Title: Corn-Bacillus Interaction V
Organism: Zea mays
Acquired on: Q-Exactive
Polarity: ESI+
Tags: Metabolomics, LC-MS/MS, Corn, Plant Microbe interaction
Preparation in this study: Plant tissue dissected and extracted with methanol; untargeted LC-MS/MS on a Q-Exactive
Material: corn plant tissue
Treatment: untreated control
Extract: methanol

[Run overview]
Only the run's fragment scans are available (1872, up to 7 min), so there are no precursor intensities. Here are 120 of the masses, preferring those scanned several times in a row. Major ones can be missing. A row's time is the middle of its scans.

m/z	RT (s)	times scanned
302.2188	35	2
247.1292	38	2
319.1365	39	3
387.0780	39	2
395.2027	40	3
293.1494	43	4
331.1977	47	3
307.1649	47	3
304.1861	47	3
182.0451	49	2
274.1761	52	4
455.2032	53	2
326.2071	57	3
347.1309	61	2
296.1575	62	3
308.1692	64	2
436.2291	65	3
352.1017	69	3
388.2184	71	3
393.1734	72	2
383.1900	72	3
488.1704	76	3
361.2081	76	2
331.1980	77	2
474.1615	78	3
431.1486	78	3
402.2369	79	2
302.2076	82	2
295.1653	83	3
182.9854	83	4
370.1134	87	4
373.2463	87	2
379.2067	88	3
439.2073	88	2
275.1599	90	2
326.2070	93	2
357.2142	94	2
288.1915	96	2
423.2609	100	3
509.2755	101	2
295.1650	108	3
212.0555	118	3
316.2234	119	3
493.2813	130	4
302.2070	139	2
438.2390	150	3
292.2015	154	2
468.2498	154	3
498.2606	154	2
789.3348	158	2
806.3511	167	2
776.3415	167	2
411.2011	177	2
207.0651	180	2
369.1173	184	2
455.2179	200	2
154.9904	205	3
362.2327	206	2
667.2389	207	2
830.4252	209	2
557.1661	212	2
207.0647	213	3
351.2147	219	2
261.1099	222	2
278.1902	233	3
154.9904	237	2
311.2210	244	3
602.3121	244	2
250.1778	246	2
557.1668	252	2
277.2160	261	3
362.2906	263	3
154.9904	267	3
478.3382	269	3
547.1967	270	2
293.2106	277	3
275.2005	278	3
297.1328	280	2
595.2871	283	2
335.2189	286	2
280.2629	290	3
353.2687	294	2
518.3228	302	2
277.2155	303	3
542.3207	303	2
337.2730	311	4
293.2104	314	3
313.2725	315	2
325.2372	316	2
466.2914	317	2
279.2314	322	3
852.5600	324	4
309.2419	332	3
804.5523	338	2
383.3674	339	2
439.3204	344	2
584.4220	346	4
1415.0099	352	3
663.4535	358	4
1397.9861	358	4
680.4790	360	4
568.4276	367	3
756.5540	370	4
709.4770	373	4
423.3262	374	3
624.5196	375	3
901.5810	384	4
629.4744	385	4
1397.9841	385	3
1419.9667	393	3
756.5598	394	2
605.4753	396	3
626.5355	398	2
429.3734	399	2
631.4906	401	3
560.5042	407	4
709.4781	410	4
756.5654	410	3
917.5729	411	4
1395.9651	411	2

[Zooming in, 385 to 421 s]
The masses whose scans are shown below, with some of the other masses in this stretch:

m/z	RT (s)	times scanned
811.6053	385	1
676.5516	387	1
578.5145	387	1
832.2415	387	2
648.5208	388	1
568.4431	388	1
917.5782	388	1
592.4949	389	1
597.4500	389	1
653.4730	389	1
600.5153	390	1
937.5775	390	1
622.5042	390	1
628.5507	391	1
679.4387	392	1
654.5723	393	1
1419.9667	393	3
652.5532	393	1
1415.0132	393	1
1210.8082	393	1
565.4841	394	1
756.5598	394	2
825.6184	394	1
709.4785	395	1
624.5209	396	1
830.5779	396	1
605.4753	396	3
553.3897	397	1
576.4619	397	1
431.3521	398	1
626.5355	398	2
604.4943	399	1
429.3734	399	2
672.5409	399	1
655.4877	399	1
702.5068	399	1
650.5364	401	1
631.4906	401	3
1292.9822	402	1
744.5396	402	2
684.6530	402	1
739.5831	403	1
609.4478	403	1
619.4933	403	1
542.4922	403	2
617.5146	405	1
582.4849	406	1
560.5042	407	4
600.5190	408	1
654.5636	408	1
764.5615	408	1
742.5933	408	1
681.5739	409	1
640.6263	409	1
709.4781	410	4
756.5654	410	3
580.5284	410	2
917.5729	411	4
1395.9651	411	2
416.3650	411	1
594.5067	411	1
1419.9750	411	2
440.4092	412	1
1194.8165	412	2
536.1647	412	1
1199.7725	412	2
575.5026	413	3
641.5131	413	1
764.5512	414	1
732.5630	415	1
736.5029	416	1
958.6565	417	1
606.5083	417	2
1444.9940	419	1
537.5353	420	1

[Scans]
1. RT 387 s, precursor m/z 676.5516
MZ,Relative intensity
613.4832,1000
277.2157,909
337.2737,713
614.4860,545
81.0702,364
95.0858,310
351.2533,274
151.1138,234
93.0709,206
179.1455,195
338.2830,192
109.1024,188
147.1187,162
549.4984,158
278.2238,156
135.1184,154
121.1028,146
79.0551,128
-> Tentative composition C41H74NO6+.
Peak formulas, by exact mass:
  79.0551 C6H7+
  81.0702 C6H9+
  93.0709 C7H9+
  95.0858 C7H11+
  277.2157 C18H29O2+
  278.2238 C18H30O2+•
  337.2737 C21H37O3+
  338.2830 C24H36N+
  351.2533 C21H35O4+
  613.4832 C39H65O5+

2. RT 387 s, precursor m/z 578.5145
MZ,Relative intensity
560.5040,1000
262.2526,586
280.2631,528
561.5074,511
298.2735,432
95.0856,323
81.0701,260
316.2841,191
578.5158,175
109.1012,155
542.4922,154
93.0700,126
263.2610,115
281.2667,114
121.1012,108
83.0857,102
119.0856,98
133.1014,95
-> C36H68NO4+; most likely C36H67NO4 as [M+H]+. No structure assigned. (p = 0.96).
Peak formulas, by exact mass:
  81.0701 C6H9+
  83.0857 C6H11+
  93.0700 C7H9+
  95.0856 C7H11+
  109.1012 C8H13+
  119.0856 C9H11+
  121.1012 C9H13+
  133.1014 C10H13+
  262.2526 C18H32N+
  280.2631 C18H34NO+
  298.2735 C18H36NO2+
  316.2841 C18H38NO3+
  542.4922 C36H64NO2+ loss of 2 H2O
  560.5040 C36H66NO3+ loss of H2O
  578.5158 C36H68NO4+ (precursor)

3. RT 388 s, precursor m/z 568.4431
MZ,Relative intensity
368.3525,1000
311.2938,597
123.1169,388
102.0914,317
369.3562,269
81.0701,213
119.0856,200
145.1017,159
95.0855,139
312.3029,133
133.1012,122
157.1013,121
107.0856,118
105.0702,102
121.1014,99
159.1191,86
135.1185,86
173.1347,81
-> Small ions: 157.1013 C12H13+, 145.1017 C11H13+, 133.1012 C10H13+, 123.1169 C9H15+, 121.1014 C9H13+, 119.0856 C9H11+, 107.0856 C8H11+, 105.0702 C8H9+, 95.0855 C7H11+, 81.0701 C6H9+. No formula scored well. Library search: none.

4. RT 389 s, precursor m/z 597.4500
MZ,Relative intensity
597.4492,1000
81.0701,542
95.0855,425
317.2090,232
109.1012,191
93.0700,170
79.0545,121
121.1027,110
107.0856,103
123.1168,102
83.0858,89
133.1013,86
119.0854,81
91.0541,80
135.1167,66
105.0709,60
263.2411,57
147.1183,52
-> Tentative composition C36H62NaO5+. (p = 0.56).
Ranked candidates for C36H62O5 [M+Na]+:
  CCCCCC=CCC=CCCCCCCCC(=O)OOOC(=O)CCCCCCCC=CCC=CCCCCC (27%)
  not listed (73%)
Peak formulas, by exact mass:
  79.0545 C6H7+
  81.0701 C6H9+
  83.0858 C6H11+
  91.0541 C7H7+
  93.0700 C7H9+
  95.0855 C7H11+
  105.0709 C8H9+
  107.0856 C8H11+
  109.1012 C8H13+
  119.0854 C9H11+
  123.1168 C9H15+
  133.1013 C10H13+
  135.1167 C10H15+
  597.4492 C36H62NaO5+ (precursor)

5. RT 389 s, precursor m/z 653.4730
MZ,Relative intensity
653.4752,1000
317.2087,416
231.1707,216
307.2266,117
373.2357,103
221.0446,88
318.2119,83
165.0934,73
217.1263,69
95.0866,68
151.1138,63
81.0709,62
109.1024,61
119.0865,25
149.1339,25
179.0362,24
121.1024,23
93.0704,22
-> Tentative composition C39H66NaO6+.
Peak formulas, by exact mass:
  81.0709 C6H9+
  93.0704 C7H9+
  95.0866 C7H11+
  119.0865 C9H11+
  221.0446 C11H9O5+
  231.1707 C14H24NaO+
  317.2087 C18H30NaO3+
  653.4752 C39H66NaO6+ (precursor)

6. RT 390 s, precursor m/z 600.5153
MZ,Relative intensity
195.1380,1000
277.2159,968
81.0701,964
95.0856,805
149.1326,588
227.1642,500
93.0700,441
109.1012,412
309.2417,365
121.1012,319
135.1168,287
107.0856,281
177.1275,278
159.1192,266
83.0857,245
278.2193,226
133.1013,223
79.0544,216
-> Tentative composition C35H70NO6+. (p = 0.59).
Peak formulas, by exact mass:
  79.0544 C6H7+
  81.0701 C6H9+
  83.0857 C6H11+
  93.0700 C7H9+
  95.0856 C7H11+
  107.0856 C8H11+
  109.1012 C8H13+
  121.1012 C9H13+
  133.1013 C10H13+
  135.1168 C10H15+
  149.1326 C11H17+
  177.1275 C12H17O+
  195.1380 C12H19O2+
  227.1642 C13H23O3+
  277.2159 C18H29O2+
  309.2417 C19H33O3+

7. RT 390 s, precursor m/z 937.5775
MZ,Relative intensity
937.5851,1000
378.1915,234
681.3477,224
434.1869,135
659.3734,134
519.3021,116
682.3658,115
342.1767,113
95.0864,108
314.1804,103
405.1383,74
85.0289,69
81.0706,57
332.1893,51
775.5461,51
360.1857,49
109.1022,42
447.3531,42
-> A weak lead: PI 40:4, C49H87O13P, [M+Na]+. This scan alone may not settle the call. (p = 0.69).
Peak formulas, by exact mass:
  81.0706 C6H9+
  85.0289 C4H5O2+
  95.0864 C7H11+
  109.1022 C8H13+
  378.1915 C19H32NaO4P+•
  937.5851 C49H87NaO13P+ (precursor)

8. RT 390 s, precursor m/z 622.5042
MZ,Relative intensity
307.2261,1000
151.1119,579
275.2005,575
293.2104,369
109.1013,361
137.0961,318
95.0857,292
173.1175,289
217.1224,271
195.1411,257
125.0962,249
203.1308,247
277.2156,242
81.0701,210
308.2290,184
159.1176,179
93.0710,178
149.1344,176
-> Tentative composition C37H68NO6+. (p = 0.79).
Peak formulas, by exact mass:
  81.0701 C6H9+
  95.0857 C7H11+
  109.1013 C8H13+
  125.0962 C8H13O+
  137.0961 C9H13O+
  151.1119 C10H15O+
  159.1176 C12H15+
  173.1175 C9H17O3+
  203.1308 C13H17NO+•
  217.1224 C14H17O2+
  275.2005 C18H27O2+
  277.2156 C18H29O2+
  293.2104 C18H29O3+
  307.2261 C19H31O3+

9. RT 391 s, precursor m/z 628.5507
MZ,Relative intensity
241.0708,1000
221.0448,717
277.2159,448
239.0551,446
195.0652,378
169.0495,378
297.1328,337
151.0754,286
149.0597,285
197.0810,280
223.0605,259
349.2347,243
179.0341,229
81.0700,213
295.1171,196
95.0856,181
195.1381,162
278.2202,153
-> Small ions: 95.0856 C7H11+, 81.0700 C6H9+. No formula scored well. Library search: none.

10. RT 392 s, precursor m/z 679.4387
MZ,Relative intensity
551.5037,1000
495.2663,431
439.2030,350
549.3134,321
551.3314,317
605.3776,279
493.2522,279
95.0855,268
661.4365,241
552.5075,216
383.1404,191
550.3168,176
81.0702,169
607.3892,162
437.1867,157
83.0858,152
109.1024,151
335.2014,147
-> Small ions: 95.0855 C7H11+, 83.0858 C6H11+, 81.0702 C6H9+. No formula scored well. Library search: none.

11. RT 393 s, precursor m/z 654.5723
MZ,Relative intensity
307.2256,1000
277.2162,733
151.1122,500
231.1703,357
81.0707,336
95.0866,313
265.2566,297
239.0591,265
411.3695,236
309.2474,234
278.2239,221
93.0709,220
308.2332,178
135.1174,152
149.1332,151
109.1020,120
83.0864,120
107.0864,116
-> Small ions: 151.1122 C10H15O+, 149.1332 C11H17+, 135.1174 C10H15+, 109.1020 C8H13+, 107.0864 C8H11+, 95.0866 C7H11+, 93.0709 C7H9+, 83.0864 C6H11+, 81.0707 C6H9+. No formula scored well. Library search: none.

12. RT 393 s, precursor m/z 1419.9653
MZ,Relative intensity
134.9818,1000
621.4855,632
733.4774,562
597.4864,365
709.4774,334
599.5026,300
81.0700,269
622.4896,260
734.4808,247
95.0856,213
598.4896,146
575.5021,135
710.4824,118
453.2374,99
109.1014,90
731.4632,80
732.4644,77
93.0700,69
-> Small ions: 109.1014 C8H13+, 95.0856 C7H11+, 93.0700 C7H9+, 81.0700 C6H9+. No formula scored well. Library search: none.

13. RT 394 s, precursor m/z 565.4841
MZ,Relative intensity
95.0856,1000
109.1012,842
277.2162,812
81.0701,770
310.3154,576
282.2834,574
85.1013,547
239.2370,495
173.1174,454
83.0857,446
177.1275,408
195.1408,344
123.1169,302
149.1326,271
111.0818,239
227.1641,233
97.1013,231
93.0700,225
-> Small ions: 149.1326 C11H17+, 123.1169 C9H15+, 109.1012 C8H13+, 97.1013 C7H13+, 95.0856 C7H11+, 93.0700 C7H9+, 85.1013 C6H13+, 83.0857 C6H11+, 81.0701 C6H9+. Tentative formulas, best first: C35H65O5+ 0.28. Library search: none.

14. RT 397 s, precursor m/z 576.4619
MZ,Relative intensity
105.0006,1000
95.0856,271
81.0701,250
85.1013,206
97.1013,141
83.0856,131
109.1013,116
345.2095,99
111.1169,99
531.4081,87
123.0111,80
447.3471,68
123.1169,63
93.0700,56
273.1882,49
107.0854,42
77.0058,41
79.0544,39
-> C32H66NO5S+; most likely C32H62O5S as [M+NH4]+. No structure assigned. (p = 0.79).
Ranked candidates for C32H62O5S [M+NH4]+:
  CCCCCCCCCCCCCCOC(=O)CCS(=O)CCC(=O)OCCCCCCCCCCCC (in silico) (19%)
  not listed (81%)
Peak formulas, by exact mass:
  77.0058 C2H5OS+
  81.0701 C6H9+
  83.0856 C6H11+
  85.1013 C6H13+
  93.0700 C7H9+
  95.0856 C7H11+
  97.1013 C7H13+
  105.0006 C3H5O2S+
  107.0854 C8H11+
  109.1013 C8H13+
  111.1169 C8H15+
  123.0111 C3H7O3S+
  123.1169 C9H15+
  273.1882 C15H29O2S+
  531.4081 C30H59O5S+ loss of C2H7N

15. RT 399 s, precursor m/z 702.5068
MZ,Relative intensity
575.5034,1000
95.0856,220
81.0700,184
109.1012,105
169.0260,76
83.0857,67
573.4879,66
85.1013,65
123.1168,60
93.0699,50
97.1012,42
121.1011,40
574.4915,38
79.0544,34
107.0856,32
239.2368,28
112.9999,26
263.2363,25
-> Tentative composition C38H73NO8P+. (p = 0.68).
Ranked candidates for C38H69O8P [M+NH4]+:
  CCC=CCC=CCC=CCCCCCCCC(=O)OC(COC(=O)CCCCCCCCCCCCCCC)COP(=O)(O)OC (13%)
  not listed (87%)
Peak formulas, by exact mass:
  81.0700 C6H9+
  83.0857 C6H11+
  85.1013 C6H13+
  93.0699 C7H9+
  95.0856 C7H11+
  97.1012 C7H13+
  109.1012 C8H13+
  121.1011 C9H13+
  123.1168 C9H15+
  169.0260 C4H10O5P+
  573.4879 C37H65O4+
  575.5034 C37H67O4+

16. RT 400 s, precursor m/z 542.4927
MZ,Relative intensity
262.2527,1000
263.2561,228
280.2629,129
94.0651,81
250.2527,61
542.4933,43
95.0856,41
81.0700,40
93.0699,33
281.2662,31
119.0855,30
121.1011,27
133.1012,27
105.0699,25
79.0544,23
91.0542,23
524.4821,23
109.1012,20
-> A weak lead: Cer 36:4;O2, C36H65NO3, [M+H-H2O]+. (p = 0.62).
Peak formulas, by exact mass:
  81.0700 C6H9+
  94.0651 C6H8N+
  95.0856 C7H11+
  250.2527 C17H32N+
  262.2527 C18H32N+
  280.2629 C18H34NO+
  542.4933 C36H64NO2+ (precursor)

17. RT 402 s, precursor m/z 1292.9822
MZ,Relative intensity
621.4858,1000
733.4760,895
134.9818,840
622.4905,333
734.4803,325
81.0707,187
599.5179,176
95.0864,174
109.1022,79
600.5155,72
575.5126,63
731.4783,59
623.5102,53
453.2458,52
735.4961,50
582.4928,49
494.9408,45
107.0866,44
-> Small ions: 109.1022 C8H13+, 95.0864 C7H11+, 81.0707 C6H9+. No formula scored well. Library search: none.

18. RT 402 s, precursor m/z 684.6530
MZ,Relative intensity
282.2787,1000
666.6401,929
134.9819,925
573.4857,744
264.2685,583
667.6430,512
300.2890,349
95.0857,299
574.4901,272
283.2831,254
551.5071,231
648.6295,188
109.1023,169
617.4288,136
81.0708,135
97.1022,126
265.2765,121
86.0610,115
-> C42H86NO5+; most likely C42H85NO5 as [M+H]+. No structure assigned. (p = 0.99).
Peak formulas, by exact mass:
  81.0708 C6H9+
  86.0610 C4H8NO+
  95.0857 C7H11+
  97.1022 C7H13+
  109.1023 C8H13+
  264.2685 C18H34N+
  282.2787 C18H36NO+
  300.2890 C18H38NO2+
  648.6295 C42H82NO3+ loss of 2 H2O
  666.6401 C42H84NO4+ loss of H2O

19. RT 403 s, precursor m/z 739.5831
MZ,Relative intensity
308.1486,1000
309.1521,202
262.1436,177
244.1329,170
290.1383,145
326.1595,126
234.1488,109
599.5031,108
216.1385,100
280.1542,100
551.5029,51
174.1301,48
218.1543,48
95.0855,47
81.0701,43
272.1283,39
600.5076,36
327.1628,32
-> Tentative formulas, best first: C42H79N2O8+ 0.12. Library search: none.

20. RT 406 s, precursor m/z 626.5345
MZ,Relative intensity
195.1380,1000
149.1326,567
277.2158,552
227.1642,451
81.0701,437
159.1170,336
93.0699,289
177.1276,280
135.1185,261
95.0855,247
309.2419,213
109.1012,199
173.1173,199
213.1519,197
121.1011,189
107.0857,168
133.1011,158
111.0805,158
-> C37H72NO6+; most likely C37H68O6 as [M+NH4]+. No structure assigned. (p = 0.78).
Peak formulas, by exact mass:
  81.0701 C6H9+
  93.0699 C7H9+
  95.0855 C7H11+
  107.0857 C8H11+
  109.1012 C8H13+
  111.0805 C7H11O+
  121.1011 C9H13+
  133.1011 C10H13+
  149.1326 C11H17+
  159.1170 C12H15+
  173.1173 C9H17O3+
  177.1276 C12H17O+
  195.1380 C12H19O2+
  213.1519 C15H19N+•
  227.1642 C13H23O3+
  277.2158 C18H29O2+
  309.2419 C19H33O3+

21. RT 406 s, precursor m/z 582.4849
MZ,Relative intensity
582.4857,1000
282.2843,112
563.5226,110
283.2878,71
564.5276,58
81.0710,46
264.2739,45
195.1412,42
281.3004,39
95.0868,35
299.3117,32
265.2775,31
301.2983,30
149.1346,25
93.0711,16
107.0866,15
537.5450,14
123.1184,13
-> Tentative composition C36H65NNaO3+. Another ion of the same compound would help confirm this.

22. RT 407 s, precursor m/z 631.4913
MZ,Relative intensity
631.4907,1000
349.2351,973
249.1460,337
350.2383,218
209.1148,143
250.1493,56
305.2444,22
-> Appears at about the same time as scan 20, and together they fit one molecule, C37H68O6, as [M+NH4]+ there and [M+Na]+ here. That would make the ion C37H68NaO6+.
Peak formulas, by exact mass:
  209.1148 C10H18NaO3+
  249.1460 C13H22NaO3+
  631.4907 C37H68NaO6+ (precursor)

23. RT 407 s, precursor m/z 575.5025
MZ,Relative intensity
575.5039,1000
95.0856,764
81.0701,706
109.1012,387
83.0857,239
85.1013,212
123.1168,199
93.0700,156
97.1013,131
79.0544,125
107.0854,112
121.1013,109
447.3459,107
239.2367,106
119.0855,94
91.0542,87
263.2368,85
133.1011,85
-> Tentative composition C37H67O4+.
Peak formulas, by exact mass:
  79.0544 C6H7+
  81.0701 C6H9+
  83.0857 C6H11+
  85.1013 C6H13+
  91.0542 C7H7+
  93.0700 C7H9+
  95.0856 C7H11+
  97.1013 C7H13+
  107.0854 C8H11+
  109.1012 C8H13+
  119.0855 C9H11+
  121.1013 C9H13+
  123.1168 C9H15+
  133.1011 C10H13+
  239.2367 C16H31O+
  263.2368 C18H31O+
  447.3459 C28H47O4+
  575.5039 C37H67O4+ (precursor)

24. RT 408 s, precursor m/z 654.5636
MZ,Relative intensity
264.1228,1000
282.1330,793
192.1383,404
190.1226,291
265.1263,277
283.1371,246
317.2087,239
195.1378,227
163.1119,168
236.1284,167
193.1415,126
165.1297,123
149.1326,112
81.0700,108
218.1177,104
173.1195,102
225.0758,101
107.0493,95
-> Tentative composition C39H76NO6+. This scan alone may not settle the call.

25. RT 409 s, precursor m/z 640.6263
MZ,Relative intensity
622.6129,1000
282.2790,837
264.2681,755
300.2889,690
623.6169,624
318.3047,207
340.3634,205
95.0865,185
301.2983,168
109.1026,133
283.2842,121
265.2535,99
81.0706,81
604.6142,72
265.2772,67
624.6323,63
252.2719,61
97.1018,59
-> Probably Cer 40:0;O3, C40H81NO4, as [M+H]+. (p = 0.74).
Peak formulas, by exact mass:
  81.0706 C6H9+
  95.0865 C7H11+
  97.1018 C7H13+
  264.2681 C18H34N+
  265.2535 C18H33O+
  282.2790 C18H36NO+
  300.2889 C18H38NO2+
  622.6129 C40H80NO3+ loss of H2O

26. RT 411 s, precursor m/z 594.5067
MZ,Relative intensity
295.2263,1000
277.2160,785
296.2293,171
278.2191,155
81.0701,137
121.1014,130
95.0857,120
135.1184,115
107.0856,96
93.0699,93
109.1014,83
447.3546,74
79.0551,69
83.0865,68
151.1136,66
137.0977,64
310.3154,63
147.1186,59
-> C36H68NO5+; most likely C36H64O5 as [M+NH4]+. No structure assigned. (p = 0.90).
Peak formulas, by exact mass:
  79.0551 C6H7+
  81.0701 C6H9+
  83.0865 C6H11+
  93.0699 C7H9+
  95.0857 C7H11+
  107.0856 C8H11+
  109.1014 C8H13+
  121.1014 C9H13+
  277.2160 C18H29O2+
  295.2263 C18H31O3+

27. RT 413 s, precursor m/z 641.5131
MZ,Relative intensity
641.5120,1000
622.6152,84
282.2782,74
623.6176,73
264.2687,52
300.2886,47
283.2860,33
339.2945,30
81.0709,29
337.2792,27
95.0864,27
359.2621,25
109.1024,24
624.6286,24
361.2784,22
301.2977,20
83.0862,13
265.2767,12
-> The ion is C39H70NaO5+. This scan alone may not settle the call.

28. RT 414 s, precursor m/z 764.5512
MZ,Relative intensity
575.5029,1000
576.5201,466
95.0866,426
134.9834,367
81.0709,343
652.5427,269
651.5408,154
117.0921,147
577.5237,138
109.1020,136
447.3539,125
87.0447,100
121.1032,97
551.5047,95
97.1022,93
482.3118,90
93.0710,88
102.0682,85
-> Small ions: 117.0921 C6H13O2+, 109.1020 C8H13+, 97.1022 C7H13+, 95.0866 C7H11+, 93.0710 C7H9+, 87.0447 C4H7O2+, 81.0709 C6H9+. No formula scored well. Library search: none.

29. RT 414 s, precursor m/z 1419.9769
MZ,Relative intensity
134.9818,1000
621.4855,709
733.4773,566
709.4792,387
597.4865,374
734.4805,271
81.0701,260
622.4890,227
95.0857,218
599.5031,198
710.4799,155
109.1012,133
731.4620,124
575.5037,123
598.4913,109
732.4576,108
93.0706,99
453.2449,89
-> Small ions: 109.1012 C8H13+, 95.0857 C7H11+, 93.0706 C7H9+, 81.0701 C6H9+. No formula scored well. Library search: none.

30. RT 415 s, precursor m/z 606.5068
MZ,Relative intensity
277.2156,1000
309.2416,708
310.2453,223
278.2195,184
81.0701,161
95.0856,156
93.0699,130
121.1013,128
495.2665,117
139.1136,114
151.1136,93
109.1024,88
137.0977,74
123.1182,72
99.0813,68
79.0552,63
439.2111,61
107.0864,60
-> C37H68NO5+; most likely C37H64O5 as [M+NH4]+. No structure assigned. This scan alone may not settle the call. (p = 0.74).
Peak formulas, by exact mass:
  79.0552 C6H7+
  81.0701 C6H9+
  93.0699 C7H9+
  95.0856 C7H11+
  99.0813 C6H11O+
  107.0864 C8H11+
  121.1013 C9H13+
  277.2156 C18H29O2+
  309.2416 C19H33O3+

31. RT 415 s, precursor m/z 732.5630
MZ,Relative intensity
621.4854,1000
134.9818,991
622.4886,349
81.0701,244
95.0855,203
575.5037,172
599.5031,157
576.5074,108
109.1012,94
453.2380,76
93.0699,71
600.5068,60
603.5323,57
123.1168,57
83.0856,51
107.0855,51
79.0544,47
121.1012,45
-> Small ions: 123.1168 C9H15+, 109.1012 C8H13+, 107.0855 C8H11+, 95.0855 C7H11+, 93.0699 C7H9+, 83.0856 C6H11+, 81.0701 C6H9+. No formula scored well. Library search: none.

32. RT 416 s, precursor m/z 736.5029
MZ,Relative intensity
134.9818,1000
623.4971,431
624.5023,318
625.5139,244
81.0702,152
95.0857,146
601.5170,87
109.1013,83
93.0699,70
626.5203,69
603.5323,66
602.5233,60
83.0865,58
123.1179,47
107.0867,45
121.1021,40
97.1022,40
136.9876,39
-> Small ions: 109.1013 C8H13+, 95.0857 C7H11+, 93.0699 C7H9+, 83.0865 C6H11+, 81.0702 C6H9+. No formula scored well. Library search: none.

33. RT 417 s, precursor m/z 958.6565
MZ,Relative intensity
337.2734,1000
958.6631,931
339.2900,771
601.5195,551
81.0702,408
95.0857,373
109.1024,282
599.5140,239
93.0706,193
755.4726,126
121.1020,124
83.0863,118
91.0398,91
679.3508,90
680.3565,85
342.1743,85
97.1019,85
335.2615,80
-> Small ions: 121.1020 C9H13+, 97.1019 C7H13+, 95.0857 C7H11+, 93.0706 C7H9+, 91.0398 C3H7O3+, 83.0863 C6H11+, 81.0702 C6H9+. No formula scored well. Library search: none.

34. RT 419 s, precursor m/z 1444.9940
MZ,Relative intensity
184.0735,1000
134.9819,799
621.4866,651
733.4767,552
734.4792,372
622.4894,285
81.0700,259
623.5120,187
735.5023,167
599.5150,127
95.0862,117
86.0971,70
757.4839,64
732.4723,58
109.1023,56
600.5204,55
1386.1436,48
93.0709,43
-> Small ions: 109.1023 C8H13+, 95.0862 C7H11+, 86.0971 C5H12N+, 81.0700 C6H9+. No formula scored well. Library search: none.

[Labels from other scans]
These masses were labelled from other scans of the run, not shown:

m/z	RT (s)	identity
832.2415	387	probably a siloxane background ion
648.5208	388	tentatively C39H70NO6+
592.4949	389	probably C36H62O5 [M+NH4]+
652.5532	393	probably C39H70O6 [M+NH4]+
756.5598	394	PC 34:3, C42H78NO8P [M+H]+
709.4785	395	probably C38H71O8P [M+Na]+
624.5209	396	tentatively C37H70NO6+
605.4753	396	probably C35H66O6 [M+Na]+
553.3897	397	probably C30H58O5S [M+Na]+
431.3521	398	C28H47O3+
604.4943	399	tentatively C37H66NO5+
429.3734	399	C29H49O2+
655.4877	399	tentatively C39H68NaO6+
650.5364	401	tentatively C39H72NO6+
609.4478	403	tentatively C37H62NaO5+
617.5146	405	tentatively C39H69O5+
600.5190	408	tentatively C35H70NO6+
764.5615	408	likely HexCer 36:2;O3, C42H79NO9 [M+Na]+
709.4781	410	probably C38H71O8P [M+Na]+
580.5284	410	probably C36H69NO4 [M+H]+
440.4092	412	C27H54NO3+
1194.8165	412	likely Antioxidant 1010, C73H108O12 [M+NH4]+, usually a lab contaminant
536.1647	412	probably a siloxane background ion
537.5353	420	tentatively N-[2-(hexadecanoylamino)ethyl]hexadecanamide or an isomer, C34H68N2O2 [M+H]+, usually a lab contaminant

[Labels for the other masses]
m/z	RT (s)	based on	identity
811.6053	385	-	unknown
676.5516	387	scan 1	tentatively C41H74NO6+
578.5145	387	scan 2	probably C36H67NO4 [M+H]+
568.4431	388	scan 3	unknown
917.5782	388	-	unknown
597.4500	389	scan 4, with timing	probably [M+Na]+ of the molecule that gives 592.4949 (C36H62O5)
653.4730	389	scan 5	tentatively C39H66NaO6+
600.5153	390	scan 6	tentatively C35H70NO6+
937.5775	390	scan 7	tentatively PI 40:4, C49H87O13P [M+Na]+
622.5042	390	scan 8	tentatively C37H68NO6+
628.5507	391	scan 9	unknown
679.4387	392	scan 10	unknown
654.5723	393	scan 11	unknown
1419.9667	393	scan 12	unknown
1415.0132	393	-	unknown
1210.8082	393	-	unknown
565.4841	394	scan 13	unknown
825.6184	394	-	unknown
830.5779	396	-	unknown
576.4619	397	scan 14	probably C32H62O5S [M+NH4]+
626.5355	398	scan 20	probably C37H68O6 [M+NH4]+
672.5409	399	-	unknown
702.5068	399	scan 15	tentatively C38H73NO8P+
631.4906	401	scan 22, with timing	probably [M+Na]+ of the molecule that gives 626.5355 (C37H68O6)
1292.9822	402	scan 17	unknown
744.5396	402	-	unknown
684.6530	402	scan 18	probably C42H85NO5 [M+H]+
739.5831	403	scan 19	unknown
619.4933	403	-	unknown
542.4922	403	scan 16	tentatively Cer 36:4;O2, C36H65NO3 [M+H-H2O]+
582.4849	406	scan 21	tentatively C36H65NNaO3+
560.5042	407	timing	probably [M+H]+ of the molecule that gives 542.4922 (tentatively Cer 36:4;O2)
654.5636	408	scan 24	tentatively C39H76NO6+
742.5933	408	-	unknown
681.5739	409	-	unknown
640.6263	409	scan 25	likely Cer 40:0;O3, C40H81NO4 [M+H]+
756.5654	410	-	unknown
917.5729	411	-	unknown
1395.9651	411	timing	probably [2M+Na]+ of the molecule that gives 709.4781 (C38H71O8P)
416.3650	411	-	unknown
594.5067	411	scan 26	probably C36H64O5 [M+NH4]+
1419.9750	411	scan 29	unknown
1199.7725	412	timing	probably [M+Na]+ of the molecule that gives 1194.8165 (likely Antioxidant 1010), usually a lab contaminant
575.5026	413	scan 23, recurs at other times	tentatively C37H67O4+ (perhaps background, or a peak's tail)
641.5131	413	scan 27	probably C39H70NaO5+
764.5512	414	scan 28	unknown
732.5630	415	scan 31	unknown
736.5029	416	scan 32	unknown
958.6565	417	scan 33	unknown
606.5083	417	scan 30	probably C37H64O5 [M+NH4]+
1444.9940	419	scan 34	unknown

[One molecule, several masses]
- At 389 s, 2 masses probably come from one molecule, C36H62O5: 592.4949 [M+NH4]+ and 597.4500 [M+Na]+.
- At 398 s, 2 masses probably come from one molecule, C37H68O6: 626.5355 [M+NH4]+ and 631.4906 [M+Na]+.
- At 403 s, 2 masses probably come from one molecule, tentatively Cer 36:4;O2 (C36H65NO3): 542.4922 [M+H-H2O]+ and 560.5042 [M+H]+.
- At 410 s, 2 masses probably come from one molecule, C38H71O8P: 709.4781 [M+Na]+ and 1395.9651 [2M+Na]+.
- At 412 s, 2 masses probably come from one molecule, likely Antioxidant 1010 (C73H108O12), usually a lab contaminant: 1194.8165 [M+NH4]+ and 1199.7725 [M+Na]+.